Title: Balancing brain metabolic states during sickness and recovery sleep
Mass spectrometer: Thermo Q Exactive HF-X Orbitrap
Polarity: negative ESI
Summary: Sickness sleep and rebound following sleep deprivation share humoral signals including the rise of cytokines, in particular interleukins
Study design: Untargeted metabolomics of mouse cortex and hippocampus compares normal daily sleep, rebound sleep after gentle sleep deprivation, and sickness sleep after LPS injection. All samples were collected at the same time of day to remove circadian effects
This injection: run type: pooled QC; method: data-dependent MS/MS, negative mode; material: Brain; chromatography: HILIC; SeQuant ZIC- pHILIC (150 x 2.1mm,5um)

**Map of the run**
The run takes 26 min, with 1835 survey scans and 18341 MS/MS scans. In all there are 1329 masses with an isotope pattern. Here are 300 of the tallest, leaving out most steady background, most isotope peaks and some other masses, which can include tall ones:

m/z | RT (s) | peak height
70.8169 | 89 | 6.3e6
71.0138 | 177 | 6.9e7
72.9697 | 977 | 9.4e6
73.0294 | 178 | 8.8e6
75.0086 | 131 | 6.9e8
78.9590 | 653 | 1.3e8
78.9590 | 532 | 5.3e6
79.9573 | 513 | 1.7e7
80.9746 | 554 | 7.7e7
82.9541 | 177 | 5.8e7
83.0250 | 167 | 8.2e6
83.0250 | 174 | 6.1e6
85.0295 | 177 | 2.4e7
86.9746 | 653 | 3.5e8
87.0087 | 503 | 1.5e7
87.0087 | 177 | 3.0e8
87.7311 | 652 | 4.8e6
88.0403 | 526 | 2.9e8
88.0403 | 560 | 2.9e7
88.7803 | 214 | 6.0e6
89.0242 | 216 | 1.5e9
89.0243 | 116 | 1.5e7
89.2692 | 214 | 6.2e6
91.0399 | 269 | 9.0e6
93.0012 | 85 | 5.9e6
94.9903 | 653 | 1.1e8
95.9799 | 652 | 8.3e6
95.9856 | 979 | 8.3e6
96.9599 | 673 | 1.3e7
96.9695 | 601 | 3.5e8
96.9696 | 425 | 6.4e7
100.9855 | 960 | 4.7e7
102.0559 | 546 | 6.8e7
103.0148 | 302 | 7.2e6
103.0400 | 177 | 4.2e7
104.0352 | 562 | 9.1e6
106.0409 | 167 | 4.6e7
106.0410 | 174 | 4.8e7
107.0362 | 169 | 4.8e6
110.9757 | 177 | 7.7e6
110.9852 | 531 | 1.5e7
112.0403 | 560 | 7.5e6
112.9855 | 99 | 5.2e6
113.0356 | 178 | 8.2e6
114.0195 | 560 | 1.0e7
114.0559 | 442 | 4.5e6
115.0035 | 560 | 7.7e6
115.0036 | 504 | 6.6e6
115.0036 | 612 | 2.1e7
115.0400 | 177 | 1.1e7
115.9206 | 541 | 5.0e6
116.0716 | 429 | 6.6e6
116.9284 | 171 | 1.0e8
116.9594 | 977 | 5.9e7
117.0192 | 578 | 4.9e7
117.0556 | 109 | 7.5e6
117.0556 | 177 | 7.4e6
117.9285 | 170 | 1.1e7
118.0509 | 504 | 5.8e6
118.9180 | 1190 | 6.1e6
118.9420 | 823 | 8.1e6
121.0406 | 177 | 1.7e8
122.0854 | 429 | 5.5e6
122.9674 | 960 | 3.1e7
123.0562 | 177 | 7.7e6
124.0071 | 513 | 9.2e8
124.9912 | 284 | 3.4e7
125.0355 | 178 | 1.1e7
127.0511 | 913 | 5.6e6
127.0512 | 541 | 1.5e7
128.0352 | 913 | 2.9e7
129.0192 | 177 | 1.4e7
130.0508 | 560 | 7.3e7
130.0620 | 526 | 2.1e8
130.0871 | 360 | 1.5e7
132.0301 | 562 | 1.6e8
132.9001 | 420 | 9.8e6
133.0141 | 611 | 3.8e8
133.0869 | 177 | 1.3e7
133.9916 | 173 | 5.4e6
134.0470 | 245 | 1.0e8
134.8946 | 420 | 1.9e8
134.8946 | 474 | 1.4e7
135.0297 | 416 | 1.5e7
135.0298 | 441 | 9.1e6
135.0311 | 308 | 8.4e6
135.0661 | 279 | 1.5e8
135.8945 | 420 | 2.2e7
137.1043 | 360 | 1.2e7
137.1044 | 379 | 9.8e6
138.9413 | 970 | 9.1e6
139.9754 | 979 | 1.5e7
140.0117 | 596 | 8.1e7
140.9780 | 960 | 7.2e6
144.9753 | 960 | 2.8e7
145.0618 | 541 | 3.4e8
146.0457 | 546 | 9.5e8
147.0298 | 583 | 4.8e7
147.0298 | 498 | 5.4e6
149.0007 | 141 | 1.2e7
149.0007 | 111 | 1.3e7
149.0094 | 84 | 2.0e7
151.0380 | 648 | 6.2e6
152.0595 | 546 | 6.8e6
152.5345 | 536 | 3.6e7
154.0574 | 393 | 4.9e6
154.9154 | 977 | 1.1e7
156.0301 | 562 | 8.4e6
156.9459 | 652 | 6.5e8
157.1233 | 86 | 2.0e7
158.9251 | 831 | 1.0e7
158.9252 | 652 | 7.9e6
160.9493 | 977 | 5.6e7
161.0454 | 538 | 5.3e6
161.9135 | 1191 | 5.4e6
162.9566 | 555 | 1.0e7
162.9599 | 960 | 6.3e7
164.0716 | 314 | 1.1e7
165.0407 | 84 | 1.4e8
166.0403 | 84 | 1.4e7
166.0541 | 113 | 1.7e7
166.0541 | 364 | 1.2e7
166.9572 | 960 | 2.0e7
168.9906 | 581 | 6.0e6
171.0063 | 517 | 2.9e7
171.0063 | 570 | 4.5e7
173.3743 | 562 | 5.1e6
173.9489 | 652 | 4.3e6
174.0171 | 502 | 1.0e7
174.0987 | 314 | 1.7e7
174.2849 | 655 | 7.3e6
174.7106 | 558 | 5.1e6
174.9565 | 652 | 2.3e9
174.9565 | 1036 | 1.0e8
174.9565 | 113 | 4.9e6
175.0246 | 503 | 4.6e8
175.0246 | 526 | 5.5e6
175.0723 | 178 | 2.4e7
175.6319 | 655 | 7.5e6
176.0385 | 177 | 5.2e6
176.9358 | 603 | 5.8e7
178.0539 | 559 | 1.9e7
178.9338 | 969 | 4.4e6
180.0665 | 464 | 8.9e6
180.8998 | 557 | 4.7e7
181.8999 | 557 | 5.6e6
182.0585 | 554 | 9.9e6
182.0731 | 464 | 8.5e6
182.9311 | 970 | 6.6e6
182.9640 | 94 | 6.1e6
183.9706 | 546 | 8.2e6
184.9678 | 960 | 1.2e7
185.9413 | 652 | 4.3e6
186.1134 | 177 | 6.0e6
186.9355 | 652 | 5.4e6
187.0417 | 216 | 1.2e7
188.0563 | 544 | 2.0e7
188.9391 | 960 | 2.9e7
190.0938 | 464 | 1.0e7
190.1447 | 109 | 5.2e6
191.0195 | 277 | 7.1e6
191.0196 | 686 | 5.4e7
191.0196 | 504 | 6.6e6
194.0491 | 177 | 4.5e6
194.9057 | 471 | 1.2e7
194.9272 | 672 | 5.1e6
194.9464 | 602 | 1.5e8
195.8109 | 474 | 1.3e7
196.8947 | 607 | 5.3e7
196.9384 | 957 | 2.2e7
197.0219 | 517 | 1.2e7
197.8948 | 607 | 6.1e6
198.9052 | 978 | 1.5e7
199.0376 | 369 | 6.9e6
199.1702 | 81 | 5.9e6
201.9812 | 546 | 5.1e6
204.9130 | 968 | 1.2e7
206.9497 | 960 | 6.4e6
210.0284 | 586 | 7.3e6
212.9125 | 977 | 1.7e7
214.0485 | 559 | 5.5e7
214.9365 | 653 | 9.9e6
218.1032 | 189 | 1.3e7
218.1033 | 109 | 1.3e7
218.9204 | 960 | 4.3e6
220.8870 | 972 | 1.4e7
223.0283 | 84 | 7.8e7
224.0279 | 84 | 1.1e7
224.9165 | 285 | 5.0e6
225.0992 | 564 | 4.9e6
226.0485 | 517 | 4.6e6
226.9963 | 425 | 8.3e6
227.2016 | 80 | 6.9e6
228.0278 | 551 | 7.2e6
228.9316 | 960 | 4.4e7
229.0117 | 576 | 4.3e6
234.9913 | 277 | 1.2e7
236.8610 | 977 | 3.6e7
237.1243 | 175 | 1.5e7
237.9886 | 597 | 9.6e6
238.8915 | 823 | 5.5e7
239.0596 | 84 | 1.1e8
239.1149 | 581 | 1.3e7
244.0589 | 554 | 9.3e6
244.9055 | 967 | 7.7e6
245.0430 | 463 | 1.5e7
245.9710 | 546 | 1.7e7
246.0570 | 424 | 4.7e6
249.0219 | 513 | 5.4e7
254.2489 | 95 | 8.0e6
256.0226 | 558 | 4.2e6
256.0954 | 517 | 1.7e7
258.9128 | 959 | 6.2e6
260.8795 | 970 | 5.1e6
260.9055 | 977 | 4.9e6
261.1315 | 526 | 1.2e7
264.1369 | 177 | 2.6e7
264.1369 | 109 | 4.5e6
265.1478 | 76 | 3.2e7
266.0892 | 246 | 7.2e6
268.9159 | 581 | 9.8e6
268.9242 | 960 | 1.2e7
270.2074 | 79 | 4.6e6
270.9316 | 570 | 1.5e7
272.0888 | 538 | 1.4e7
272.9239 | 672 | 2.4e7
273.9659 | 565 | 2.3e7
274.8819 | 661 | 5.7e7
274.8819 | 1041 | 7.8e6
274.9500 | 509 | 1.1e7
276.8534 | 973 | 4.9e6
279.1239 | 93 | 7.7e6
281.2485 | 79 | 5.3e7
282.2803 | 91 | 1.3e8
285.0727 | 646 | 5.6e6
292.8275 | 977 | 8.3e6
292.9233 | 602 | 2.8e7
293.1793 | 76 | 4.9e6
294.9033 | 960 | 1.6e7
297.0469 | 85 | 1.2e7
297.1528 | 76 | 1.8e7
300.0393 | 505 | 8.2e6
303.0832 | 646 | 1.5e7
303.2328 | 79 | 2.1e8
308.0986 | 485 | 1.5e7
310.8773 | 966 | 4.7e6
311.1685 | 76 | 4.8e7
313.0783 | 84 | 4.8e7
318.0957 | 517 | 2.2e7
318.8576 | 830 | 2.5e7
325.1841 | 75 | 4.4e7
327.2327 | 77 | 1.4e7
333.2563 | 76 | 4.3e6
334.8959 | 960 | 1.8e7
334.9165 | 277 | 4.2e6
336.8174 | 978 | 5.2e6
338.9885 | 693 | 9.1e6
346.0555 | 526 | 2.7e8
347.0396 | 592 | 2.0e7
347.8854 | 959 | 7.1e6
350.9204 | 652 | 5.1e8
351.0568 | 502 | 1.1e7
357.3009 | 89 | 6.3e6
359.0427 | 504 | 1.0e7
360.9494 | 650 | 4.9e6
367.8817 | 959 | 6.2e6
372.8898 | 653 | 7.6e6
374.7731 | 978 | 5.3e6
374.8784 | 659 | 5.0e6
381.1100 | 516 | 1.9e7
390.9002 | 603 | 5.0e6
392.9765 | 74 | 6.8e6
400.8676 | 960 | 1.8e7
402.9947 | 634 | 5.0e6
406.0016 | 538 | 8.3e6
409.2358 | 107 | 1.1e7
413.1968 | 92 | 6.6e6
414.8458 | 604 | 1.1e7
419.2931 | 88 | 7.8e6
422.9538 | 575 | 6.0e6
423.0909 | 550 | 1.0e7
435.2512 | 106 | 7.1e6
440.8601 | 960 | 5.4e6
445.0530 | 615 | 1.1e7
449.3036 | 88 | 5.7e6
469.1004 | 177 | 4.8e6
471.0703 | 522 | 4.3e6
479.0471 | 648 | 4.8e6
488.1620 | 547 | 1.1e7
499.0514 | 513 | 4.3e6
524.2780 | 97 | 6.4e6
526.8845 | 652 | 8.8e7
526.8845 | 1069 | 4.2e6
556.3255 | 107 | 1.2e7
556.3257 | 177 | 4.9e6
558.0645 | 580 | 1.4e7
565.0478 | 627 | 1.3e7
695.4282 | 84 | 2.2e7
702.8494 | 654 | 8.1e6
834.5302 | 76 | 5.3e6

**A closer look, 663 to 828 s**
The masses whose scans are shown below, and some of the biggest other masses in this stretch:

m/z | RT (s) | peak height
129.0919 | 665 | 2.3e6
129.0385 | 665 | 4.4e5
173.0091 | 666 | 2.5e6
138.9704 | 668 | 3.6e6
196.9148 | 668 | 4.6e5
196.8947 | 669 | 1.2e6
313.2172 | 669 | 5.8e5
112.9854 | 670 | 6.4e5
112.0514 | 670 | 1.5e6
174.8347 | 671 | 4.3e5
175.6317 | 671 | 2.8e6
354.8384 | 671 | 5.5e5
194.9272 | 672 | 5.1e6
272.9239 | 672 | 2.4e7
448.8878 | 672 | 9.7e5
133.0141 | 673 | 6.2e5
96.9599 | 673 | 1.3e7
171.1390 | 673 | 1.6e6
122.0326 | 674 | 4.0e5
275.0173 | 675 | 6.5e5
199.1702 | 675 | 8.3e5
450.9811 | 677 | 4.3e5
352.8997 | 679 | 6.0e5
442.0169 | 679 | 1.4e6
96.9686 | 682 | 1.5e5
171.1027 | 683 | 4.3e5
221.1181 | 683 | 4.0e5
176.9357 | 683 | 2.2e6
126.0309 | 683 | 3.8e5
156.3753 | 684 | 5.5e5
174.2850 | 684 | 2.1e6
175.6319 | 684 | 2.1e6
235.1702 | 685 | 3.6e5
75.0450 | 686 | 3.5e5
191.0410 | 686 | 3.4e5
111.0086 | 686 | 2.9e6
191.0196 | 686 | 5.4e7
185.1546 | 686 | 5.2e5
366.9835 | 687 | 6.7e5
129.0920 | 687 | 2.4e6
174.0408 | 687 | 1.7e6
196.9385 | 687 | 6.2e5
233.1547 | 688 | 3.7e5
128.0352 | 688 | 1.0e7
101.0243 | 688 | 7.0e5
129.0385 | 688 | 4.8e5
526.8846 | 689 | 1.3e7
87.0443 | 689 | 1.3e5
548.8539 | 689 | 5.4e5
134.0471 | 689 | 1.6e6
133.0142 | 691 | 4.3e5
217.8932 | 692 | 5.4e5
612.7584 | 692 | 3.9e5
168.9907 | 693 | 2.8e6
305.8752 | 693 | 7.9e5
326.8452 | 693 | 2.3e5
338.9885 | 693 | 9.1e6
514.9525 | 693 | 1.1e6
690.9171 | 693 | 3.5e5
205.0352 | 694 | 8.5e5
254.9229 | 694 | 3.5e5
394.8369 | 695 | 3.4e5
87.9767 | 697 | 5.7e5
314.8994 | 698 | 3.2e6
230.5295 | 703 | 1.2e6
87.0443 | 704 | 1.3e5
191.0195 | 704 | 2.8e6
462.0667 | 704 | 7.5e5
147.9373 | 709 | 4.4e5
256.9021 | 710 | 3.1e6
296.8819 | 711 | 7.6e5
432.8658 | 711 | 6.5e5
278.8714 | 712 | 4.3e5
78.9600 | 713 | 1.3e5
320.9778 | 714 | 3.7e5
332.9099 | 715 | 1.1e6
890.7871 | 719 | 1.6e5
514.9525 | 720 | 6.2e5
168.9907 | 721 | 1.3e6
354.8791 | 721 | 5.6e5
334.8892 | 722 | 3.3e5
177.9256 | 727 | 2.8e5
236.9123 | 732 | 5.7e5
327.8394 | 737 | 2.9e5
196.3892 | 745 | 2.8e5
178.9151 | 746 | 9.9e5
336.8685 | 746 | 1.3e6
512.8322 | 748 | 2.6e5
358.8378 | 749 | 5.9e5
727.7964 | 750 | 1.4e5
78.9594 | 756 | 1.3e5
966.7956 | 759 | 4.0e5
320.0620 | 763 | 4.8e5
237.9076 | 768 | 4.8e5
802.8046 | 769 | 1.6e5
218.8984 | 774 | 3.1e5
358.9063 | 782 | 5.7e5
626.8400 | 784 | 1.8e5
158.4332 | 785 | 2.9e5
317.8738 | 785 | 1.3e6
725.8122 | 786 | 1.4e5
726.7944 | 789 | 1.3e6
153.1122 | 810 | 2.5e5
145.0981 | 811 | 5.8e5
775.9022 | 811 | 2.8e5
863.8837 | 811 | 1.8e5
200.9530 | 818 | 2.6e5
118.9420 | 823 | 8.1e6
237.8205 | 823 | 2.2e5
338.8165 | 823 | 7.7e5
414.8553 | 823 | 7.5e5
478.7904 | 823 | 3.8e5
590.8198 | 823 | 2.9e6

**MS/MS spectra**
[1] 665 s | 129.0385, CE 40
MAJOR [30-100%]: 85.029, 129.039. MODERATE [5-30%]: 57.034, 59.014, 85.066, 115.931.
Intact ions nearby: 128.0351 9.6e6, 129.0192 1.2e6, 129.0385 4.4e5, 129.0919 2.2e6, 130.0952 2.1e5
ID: Likely formula C5H7NO3 ([M-H]-, ion C5H6NO3-). What was isolated is the M+1 isotope of that ion. (p = 0.85) The spectrum may be mixed.

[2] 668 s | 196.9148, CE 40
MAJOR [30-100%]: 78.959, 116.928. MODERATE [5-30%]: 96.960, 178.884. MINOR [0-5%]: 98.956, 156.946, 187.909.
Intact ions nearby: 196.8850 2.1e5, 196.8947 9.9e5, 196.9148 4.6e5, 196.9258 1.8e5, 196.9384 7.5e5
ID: Likely inorganic or metal-containing ion. (p = 0.80) The spectrum may be mixed.

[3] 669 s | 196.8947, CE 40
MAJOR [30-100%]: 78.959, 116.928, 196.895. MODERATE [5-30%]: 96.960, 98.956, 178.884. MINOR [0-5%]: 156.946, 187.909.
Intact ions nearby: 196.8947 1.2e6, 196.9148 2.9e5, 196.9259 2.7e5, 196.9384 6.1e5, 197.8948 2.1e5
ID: Likely inorganic or metal-containing ion. (p = 0.80)

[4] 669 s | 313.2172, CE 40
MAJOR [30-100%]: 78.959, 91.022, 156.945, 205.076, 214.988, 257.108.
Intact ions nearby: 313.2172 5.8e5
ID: Ion formula probably C21H29O2-. Much of the strong signal is not assigned to this ion.

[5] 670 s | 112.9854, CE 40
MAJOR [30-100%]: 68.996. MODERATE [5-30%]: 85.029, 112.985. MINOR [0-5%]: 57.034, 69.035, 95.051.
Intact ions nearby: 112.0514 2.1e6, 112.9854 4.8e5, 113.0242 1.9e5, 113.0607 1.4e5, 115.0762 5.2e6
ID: Likely Trifluoroacetic acid, O=C(O)C(F)(F)F (C2HF3O2, [M-H]-). (p = 0.81). Likely class: Carboxylic acids and derivatives.
Peak assignments:
112.985 = C2F3O2- precursor
68.996 = CF3-
Chance of each structure for C2HF3O2 [M-H]-:
Trifluoroacetic acid, O=C(O)C(F)(F)F (81%)
none of these (19%)

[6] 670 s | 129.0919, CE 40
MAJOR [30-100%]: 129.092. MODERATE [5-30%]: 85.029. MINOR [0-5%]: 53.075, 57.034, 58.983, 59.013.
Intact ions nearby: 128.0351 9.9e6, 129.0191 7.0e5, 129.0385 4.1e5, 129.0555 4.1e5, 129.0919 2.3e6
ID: Likely formula C7H14O2 ([M-H]-, ion C7H13O2-). (p = 0.89).
Peak assignments:
129.092 = C7H13O2- precursor
85.029 = C4H5O2-
59.013 = C2H3O2-
57.034 = C3H5O-
Chance of each structure for C7H14O2 [M-H]-:
3-ethoxy-2,2-dimethyloxetane, CCOC1COC1(C)C (9%)
Hexyl formate, CCCCCCOC=O (4%)
none of these (87%)

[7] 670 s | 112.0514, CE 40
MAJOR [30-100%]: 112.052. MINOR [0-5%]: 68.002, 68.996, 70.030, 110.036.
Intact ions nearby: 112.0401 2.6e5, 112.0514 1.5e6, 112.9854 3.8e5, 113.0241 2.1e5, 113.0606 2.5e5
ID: The ion is C4H6N3O-.

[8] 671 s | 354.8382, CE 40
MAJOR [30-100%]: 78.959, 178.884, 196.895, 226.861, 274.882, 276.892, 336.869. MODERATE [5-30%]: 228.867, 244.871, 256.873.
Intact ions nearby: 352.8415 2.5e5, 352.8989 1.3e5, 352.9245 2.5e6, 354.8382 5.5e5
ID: Likely inorganic or metal-containing ion. (p = 0.65)

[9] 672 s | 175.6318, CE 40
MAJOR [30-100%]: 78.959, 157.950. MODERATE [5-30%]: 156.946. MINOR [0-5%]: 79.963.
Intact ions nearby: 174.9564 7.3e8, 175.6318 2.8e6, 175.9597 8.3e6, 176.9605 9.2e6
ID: Likely inorganic or metal-containing ion. (p = 0.80) The spectrum may be mixed.

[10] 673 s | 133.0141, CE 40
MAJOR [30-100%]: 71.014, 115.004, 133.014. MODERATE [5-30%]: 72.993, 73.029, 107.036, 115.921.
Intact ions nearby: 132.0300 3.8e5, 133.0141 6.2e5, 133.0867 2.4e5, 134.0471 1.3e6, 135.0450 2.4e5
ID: The ion is C4H5O5-. A better scan would help confirm this. (p = 0.98).
Peak assignments:
133.014 = C4H5O5- precursor
115.004 = C4H3O4-
72.993 = C2HO3-
71.014 = C3H3O2-

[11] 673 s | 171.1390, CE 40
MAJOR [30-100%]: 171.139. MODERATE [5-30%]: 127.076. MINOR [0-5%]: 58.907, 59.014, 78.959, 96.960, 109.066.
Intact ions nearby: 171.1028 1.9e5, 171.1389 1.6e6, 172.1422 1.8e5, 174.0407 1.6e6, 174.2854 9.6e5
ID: Likely formula C10H20O2 ([M-H]-, ion C10H19O2-).

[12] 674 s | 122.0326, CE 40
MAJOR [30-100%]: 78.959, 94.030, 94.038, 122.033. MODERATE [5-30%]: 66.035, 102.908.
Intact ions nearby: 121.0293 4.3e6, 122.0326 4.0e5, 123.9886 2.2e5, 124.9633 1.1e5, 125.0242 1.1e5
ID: Neutral losses: CO to 94.038.

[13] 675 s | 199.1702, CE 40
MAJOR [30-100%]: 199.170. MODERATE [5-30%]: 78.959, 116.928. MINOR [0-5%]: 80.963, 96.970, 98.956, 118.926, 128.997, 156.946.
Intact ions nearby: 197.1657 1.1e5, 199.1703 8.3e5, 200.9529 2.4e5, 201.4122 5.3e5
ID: The ion is C12H23O2-. A better scan would help confirm this.

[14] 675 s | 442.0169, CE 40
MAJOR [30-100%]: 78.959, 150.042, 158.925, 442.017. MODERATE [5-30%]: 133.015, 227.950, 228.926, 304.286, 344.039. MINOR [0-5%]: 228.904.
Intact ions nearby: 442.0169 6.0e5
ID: Guanosine diphosphate, C10H15N5O11P2, [M-H]-, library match (level 2). SMILES Nc1nc(=O)c2ncn(C3OC(COP(=O)(O)OP(=O)(O)O)C(O)C3O)c2[nH]1. (Purine nucleotides).
Peak assignments:
442.017 = C10H14N5O11P2- precursor
150.042 = C5H4N5O-
78.959 = O3P- metaphosphate

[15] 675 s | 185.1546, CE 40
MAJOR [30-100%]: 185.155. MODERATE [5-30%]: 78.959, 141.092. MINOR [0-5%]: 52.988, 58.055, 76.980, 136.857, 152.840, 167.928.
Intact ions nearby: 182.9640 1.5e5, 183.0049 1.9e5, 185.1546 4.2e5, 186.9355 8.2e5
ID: Likely formula C11H22O2 ([M-H]-, ion C11H21O2-).

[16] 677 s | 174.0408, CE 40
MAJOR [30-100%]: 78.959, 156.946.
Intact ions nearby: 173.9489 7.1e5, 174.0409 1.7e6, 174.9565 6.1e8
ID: Ion formula probably C6H8NO5-. Much of the strong signal is not assigned to this ion.

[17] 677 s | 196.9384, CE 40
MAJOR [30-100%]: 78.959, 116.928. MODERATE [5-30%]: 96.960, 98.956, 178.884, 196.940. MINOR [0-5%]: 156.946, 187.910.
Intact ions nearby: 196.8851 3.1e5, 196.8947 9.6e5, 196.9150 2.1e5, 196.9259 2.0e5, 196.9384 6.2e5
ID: Likely Medronic acid, O=P(O)(O)CP(=O)(O)O (CH6O6P2, [M+Na-2H]-). (p = 0.76) Likely class: Organic phosphonic acids and derivatives. This ion alone may not settle the call. The spectrum may be mixed.
Peak assignments:
196.940 = CH4NaO6P2- precursor
156.946 = CH3O5P2-
78.959 = O3P- metaphosphate

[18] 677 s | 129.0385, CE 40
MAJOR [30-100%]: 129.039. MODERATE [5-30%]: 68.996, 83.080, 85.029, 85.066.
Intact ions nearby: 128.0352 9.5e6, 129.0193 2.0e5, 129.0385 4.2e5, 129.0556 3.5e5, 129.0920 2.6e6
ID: Ion formula probably C5H6NO3-. What was isolated is the M+1 isotope of that ion. The spectrum may be mixed.

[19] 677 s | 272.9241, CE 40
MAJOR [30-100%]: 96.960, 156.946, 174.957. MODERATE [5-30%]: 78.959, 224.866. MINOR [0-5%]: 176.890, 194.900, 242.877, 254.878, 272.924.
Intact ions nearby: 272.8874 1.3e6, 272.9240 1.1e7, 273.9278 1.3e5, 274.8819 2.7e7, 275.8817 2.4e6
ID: Likely inorganic or metal-containing ion. (p = 0.80)

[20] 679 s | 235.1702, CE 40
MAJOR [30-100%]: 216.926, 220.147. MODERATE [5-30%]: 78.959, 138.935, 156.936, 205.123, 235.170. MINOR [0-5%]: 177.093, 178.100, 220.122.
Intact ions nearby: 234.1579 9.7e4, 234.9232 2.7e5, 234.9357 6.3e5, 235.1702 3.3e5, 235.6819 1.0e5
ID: Likely formula C15H24O2 ([M-H]-, ion C15H23O2-). Much of the strong signal is not assigned to this ion. The spectrum may be mixed.

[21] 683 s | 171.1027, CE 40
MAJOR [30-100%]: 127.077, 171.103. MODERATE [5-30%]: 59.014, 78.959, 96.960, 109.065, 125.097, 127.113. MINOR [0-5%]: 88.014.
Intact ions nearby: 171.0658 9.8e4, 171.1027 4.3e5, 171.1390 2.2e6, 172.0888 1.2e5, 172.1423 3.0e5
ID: The ion is C9H15O3-. (p = 0.99).
Peak assignments:
171.103 = C9H15O3- precursor
127.113 = C8H15O-
127.077 = C7H11O2-
125.097 = C8H13O-
109.065 = C7H9O-
59.014 = C2H3O2-

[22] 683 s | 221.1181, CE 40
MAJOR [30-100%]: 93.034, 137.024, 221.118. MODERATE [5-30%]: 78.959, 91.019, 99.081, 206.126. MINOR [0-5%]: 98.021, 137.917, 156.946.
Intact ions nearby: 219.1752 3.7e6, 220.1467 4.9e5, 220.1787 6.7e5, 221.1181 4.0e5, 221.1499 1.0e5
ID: Tentatively Hexyl salicylate, CCCCCCOC(=O)c1ccccc1O or a related isomer (C13H18O3, [M-H]-). (p = 0.51). Likely class: Benzene and substituted derivatives.
Peak assignments:
221.118 = C13H17O3- precursor
137.024 = C7H5O3-
99.081 = C6H11O-
93.034 = C6H5O-
Chance of each structure for C13H18O3 [M-H]-:
Hexyl salicylate, CCCCCCOC(=O)c1ccccc1O (39%)
none of these (61%)

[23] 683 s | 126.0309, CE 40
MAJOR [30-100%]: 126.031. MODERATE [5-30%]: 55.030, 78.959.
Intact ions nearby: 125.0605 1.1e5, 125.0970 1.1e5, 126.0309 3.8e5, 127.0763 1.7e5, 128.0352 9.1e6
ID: Likely formula C4H5N3O2 ([M-H]-, ion C4H4N3O2-).

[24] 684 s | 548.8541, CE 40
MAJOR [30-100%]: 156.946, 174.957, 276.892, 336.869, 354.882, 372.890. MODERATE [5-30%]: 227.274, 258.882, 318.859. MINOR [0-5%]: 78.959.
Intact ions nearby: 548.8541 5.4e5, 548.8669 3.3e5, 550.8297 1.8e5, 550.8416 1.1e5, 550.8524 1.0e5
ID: Likely inorganic or metal-containing ion. (p = 0.80)

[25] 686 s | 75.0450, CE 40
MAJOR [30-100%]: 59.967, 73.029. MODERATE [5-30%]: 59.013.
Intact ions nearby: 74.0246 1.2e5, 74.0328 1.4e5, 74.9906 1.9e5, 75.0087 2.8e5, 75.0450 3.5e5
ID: Likely formula C3H8O2 ([M-H]-, ion C3H7O2-). The spectrum may be mixed.

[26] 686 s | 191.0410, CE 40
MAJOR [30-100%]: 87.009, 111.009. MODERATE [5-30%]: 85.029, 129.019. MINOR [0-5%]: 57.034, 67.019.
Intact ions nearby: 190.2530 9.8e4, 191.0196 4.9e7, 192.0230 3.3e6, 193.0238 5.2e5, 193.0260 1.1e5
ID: Unknown. The spectrum may be mixed.

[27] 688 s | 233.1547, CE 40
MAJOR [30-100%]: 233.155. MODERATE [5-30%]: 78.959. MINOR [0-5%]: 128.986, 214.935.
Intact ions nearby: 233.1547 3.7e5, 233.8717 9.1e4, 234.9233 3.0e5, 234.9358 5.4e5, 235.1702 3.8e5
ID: Ion formula probably C15H21O2-.

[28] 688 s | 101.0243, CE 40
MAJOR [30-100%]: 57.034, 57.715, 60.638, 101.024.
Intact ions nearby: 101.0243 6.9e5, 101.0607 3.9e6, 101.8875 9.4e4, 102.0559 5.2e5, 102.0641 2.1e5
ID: The ion is C4H5O3-. A better scan would help confirm this. (p = 0.98) The spectrum may be mixed.
Peak assignments:
101.024 = C4H5O3- precursor
57.034 = C3H5O-

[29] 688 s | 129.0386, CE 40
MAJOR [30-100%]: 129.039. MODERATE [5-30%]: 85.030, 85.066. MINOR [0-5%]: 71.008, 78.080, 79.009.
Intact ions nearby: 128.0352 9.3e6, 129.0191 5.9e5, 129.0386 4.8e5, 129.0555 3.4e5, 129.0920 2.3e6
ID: Unknown. The spectrum may be mixed.

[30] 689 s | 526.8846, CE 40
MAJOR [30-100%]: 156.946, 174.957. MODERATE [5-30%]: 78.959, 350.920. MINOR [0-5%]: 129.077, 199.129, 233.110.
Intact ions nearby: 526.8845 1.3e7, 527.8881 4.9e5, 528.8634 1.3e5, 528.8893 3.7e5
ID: Likely inorganic or metal-containing ion. (p = 0.80)

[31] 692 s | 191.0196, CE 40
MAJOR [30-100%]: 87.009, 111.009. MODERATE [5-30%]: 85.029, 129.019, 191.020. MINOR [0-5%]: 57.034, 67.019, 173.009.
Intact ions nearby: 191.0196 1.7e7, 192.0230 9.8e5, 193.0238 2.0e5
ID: [M-H]-, C6H8O7, O=C(O)CC(O)(CC(=O)O)C(=O)O, Citric acid [level 2]. Belongs to Organic acids and derivatives / Carboxylic acids and derivatives.
Peak assignments:
191.020 = C6H7O7- precursor
173.009 = C6H5O6-
129.019 = C5H5O4-
111.009 = C5H3O3-
87.009 = C3H3O3-
85.029 = C4H5O2-
67.019 = C4H3O-
57.034 = C3H5O-

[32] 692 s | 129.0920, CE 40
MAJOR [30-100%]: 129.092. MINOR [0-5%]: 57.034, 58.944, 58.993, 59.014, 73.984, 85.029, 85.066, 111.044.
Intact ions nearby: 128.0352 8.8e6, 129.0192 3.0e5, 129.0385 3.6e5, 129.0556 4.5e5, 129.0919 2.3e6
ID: Likely formula C7H14O2 ([M-H]-, ion C7H13O2-). (p = 0.95). Likely class: Fatty Acyls.
Peak assignments:
129.092 = C7H13O2- precursor
85.066 = C5H9O-
85.029 = C4H5O2-
59.014 = C2H3O2-
57.034 = C3H5O-
Chance of each structure for C7H14O2 [M-H]-:
3,4-dimethyl valeric acid, CC(C)C(C)CC(=O)O (4%)
2-Ethyl-2-methylbutanoic acid, CCC(C)(CC)C(=O)O (4%)
2,2-Dimethylpentanoic acid, CCCC(C)(C)C(=O)O (4%)
none of these (88%)

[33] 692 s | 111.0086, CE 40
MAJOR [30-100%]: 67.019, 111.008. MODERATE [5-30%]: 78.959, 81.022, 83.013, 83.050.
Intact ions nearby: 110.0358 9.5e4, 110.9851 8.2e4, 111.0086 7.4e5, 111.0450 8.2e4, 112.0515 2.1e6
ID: Comes out with scan 31, which has this ion among its fragments, so it may be a piece broken off in the ion source. Going by this scan only: Likely formula C5H4O3 ([M-H]-, ion C5H3O3-). (p = 0.99).
Peak assignments:
111.008 = C5H3O3- precursor
83.013 = C4H3O2-
67.019 = C4H3O-
Chance of each structure for C5H4O3 [M-H]-:
2-Furoic acid, O=C(O)c1ccco1 (16%)
Itaconic anhydride, C=C1CC(=O)OC1=O (8%)
3-Furoic acid, O=C(O)c1ccoc1 (8%)
6-hydroxypyran-2-one, O=c1cccc(O)o1 (4%)
4-hydroxy-5-methylidenefuran-2-one, C=C1OC(=O)C=C1O (4%)
none of these (60%)

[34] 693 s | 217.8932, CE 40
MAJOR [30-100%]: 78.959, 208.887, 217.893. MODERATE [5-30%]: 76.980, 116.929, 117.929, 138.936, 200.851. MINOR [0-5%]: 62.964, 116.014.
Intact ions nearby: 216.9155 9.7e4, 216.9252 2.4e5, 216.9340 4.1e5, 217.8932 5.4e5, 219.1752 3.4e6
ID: Likely inorganic or metal-containing ion. (p = 0.80)

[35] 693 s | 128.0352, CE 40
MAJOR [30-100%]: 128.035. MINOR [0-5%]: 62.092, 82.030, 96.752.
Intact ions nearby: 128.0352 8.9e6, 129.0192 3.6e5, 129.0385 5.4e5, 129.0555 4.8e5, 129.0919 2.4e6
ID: The ion is C5H6NO3-. A better scan would help confirm this.

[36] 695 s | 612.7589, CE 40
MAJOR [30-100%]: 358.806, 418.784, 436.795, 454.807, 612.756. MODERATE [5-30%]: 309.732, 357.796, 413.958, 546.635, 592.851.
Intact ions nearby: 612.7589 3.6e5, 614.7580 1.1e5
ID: Likely inorganic or metal-containing ion. (p = 0.80)

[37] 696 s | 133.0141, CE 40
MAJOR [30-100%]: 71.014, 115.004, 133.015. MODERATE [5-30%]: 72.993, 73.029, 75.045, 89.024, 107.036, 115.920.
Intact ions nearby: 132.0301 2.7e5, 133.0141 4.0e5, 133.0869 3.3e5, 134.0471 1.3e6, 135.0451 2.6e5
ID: The ion is C4H5O5-. (p = 1.00).
Peak assignments:
133.015 = C4H5O5- precursor
115.004 = C4H3O4-
89.024 = C3H5O3-
72.993 = C2HO3-
71.014 = C3H3O2-

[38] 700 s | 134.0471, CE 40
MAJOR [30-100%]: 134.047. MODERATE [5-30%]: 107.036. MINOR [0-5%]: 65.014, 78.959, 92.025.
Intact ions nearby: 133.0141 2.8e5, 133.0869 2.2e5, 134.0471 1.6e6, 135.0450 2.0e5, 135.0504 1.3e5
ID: The ion is C5H4N5-. (p = 1.00).
Peak assignments:
134.047 = C5H4N5- precursor
107.036 = C4H3N4-
92.025 = C4H2N3-

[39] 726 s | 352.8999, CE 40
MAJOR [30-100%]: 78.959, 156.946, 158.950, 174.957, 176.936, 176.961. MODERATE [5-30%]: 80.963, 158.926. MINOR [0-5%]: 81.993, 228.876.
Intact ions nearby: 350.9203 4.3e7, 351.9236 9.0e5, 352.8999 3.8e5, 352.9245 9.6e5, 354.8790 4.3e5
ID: Likely inorganic or metal-containing ion. (p = 0.80) The spectrum may be mixed.

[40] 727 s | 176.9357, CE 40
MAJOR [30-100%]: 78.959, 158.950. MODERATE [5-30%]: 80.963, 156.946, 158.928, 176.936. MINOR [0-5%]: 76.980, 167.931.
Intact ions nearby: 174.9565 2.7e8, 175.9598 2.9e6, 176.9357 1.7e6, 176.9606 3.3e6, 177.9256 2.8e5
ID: Likely inorganic or metal-containing ion. (p = 0.80) The spectrum may be mixed.

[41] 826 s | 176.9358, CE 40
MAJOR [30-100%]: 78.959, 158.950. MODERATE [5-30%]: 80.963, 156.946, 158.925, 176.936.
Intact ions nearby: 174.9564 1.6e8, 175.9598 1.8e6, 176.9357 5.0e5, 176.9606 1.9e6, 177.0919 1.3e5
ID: Likely inorganic or metal-containing ion. (p = 0.80) The spectrum may be mixed.

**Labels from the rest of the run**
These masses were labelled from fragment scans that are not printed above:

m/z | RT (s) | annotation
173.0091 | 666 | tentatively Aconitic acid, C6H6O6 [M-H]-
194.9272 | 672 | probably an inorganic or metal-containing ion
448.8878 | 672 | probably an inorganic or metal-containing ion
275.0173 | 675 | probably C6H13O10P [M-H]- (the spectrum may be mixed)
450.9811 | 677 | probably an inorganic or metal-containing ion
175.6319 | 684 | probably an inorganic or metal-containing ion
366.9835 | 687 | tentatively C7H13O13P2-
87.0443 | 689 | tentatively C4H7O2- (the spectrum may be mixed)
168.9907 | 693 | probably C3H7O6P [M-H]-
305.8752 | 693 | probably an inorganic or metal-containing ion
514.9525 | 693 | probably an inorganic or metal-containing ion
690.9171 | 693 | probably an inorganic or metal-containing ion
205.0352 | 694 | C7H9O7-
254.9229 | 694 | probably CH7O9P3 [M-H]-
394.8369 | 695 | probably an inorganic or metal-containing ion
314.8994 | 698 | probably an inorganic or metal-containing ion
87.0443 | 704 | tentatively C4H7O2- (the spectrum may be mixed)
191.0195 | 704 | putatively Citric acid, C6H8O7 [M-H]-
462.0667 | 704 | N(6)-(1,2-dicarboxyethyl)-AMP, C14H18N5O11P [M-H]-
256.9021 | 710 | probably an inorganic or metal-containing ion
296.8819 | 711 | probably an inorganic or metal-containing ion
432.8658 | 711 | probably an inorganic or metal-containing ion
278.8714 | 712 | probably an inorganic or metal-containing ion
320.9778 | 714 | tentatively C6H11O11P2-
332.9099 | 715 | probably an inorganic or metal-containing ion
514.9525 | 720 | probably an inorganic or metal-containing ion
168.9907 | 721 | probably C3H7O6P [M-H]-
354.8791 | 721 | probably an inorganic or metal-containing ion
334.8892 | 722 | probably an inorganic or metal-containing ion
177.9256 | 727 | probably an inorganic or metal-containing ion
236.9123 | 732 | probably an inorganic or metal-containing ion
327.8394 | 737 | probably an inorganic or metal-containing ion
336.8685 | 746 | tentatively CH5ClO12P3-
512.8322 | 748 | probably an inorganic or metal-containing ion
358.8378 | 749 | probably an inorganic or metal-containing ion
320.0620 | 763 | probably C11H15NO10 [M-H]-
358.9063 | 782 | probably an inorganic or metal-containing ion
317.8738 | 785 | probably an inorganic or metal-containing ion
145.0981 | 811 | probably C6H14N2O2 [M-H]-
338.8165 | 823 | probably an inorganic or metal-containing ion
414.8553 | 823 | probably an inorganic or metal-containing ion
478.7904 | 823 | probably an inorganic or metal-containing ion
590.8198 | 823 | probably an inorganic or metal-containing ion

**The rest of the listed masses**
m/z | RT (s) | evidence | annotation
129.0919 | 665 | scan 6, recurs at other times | probably C7H14O2 [M-H]- (perhaps background, or a peak's tail)
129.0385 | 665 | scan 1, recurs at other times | perhaps an isotope peak of C5H6NO3- (perhaps background, or a peak's tail)
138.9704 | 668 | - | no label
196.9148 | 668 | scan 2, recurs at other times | probably an inorganic or metal-containing ion (perhaps background, or a peak's tail)
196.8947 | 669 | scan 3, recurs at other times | probably an inorganic or metal-containing ion (perhaps background, or a peak's tail)
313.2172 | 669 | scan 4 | tentatively C21H29O2- (the spectrum may be mixed)
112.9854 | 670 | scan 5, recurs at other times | likely Trifluoroacetic acid, C2HF3O2 [M-H]-, usually a lab contaminant (perhaps background, or a peak's tail)
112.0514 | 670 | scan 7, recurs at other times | probably C4H6N3O- (perhaps background, or a peak's tail)
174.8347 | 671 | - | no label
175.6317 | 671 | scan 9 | probably an inorganic or metal-containing ion
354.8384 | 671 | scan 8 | probably an inorganic or metal-containing ion
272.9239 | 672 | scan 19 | probably an inorganic or metal-containing ion
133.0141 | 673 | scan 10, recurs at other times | probably C4H5O5- (perhaps background, or a peak's tail)
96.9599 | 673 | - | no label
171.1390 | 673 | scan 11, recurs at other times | probably C10H20O2 [M-H]- (perhaps background, or a peak's tail)
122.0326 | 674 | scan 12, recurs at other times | no label (perhaps background, or a peak's tail)
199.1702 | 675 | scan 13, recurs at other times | probably C12H23O2- (perhaps background, or a peak's tail)
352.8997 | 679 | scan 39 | probably an inorganic or metal-containing ion
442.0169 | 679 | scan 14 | putatively Guanosine diphosphate, C10H15N5O11P2 [M-H]-
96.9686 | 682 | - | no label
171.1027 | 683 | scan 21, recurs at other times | C9H15O3- (perhaps background, or a peak's tail)
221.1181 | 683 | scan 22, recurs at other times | tentatively Hexyl salicylate or an isomer, C13H18O3 [M-H]- (perhaps background, or a peak's tail)
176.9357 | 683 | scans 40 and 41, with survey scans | probably an isotope peak of 174.9367
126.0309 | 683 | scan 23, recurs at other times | probably C4H5N3O2 [M-H]- (perhaps background, or a peak's tail)
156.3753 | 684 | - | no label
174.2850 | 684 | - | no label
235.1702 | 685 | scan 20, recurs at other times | probably C15H24O2 [M-H]- (the spectrum may be mixed) (perhaps background, or a peak's tail)
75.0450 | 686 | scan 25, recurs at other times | probably C3H8O2 [M-H]- (the spectrum may be mixed) (perhaps background, or a peak's tail)
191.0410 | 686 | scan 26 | no label
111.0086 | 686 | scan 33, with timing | C5H3O3-, probably an in-source fragment of the molecule that gives 191.0196 (putatively Citric acid)
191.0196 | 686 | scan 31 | putatively Citric acid, C6H8O7 [M-H]-
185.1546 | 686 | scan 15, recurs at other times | probably C11H22O2 [M-H]- (perhaps background, or a peak's tail)
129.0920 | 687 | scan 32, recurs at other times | probably C7H14O2 [M-H]- (perhaps background, or a peak's tail)
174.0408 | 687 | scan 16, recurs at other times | tentatively C6H8NO5- (the spectrum may be mixed) (perhaps background, or a peak's tail)
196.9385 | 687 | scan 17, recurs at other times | likely Medronic acid, CH6O6P2 [M+Na-2H]- (the spectrum may be mixed) (perhaps background, or a peak's tail)
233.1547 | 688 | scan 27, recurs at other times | tentatively C15H21O2- (perhaps background, or a peak's tail)
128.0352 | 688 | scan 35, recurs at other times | probably C5H6NO3- (perhaps background, or a peak's tail)
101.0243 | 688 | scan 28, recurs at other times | probably C4H5O3- (the spectrum may be mixed) (perhaps background, or a peak's tail)
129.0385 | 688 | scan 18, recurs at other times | perhaps an isotope peak of C5H6NO3- (perhaps background, or a peak's tail)
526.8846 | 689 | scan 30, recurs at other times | probably an inorganic or metal-containing ion (perhaps background, or a peak's tail)
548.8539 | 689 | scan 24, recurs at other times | probably an inorganic or metal-containing ion (perhaps background, or a peak's tail)
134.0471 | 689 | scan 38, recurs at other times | C5H4N5- (perhaps background, or a peak's tail)
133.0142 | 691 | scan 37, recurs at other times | C4H5O5- (perhaps background, or a peak's tail)
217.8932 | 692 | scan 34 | probably an inorganic or metal-containing ion
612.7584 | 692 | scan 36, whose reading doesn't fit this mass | no label
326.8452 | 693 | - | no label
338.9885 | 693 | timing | probably [2M-H]- of the molecule that gives 168.9907 (C3H7O6P)
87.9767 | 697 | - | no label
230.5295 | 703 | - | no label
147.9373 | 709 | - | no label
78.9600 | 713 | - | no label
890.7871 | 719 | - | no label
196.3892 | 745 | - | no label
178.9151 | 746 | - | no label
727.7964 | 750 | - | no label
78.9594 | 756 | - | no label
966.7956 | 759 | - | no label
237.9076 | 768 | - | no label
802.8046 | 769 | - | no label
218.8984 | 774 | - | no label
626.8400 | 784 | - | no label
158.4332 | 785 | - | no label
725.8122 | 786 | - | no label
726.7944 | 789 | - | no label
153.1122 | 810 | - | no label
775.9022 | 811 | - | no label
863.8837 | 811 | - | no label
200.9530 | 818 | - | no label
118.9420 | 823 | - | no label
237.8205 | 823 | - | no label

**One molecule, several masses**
- At 686 s, 2 masses probably come from one molecule, putatively Citric acid (C6H8O7): 191.0196 [M-H]- and 111.0086 fragment.
- At 693 s, 2 masses probably come from one molecule, C3H7O6P: 168.9907 [M-H]- and 338.9885 [2M-H]-.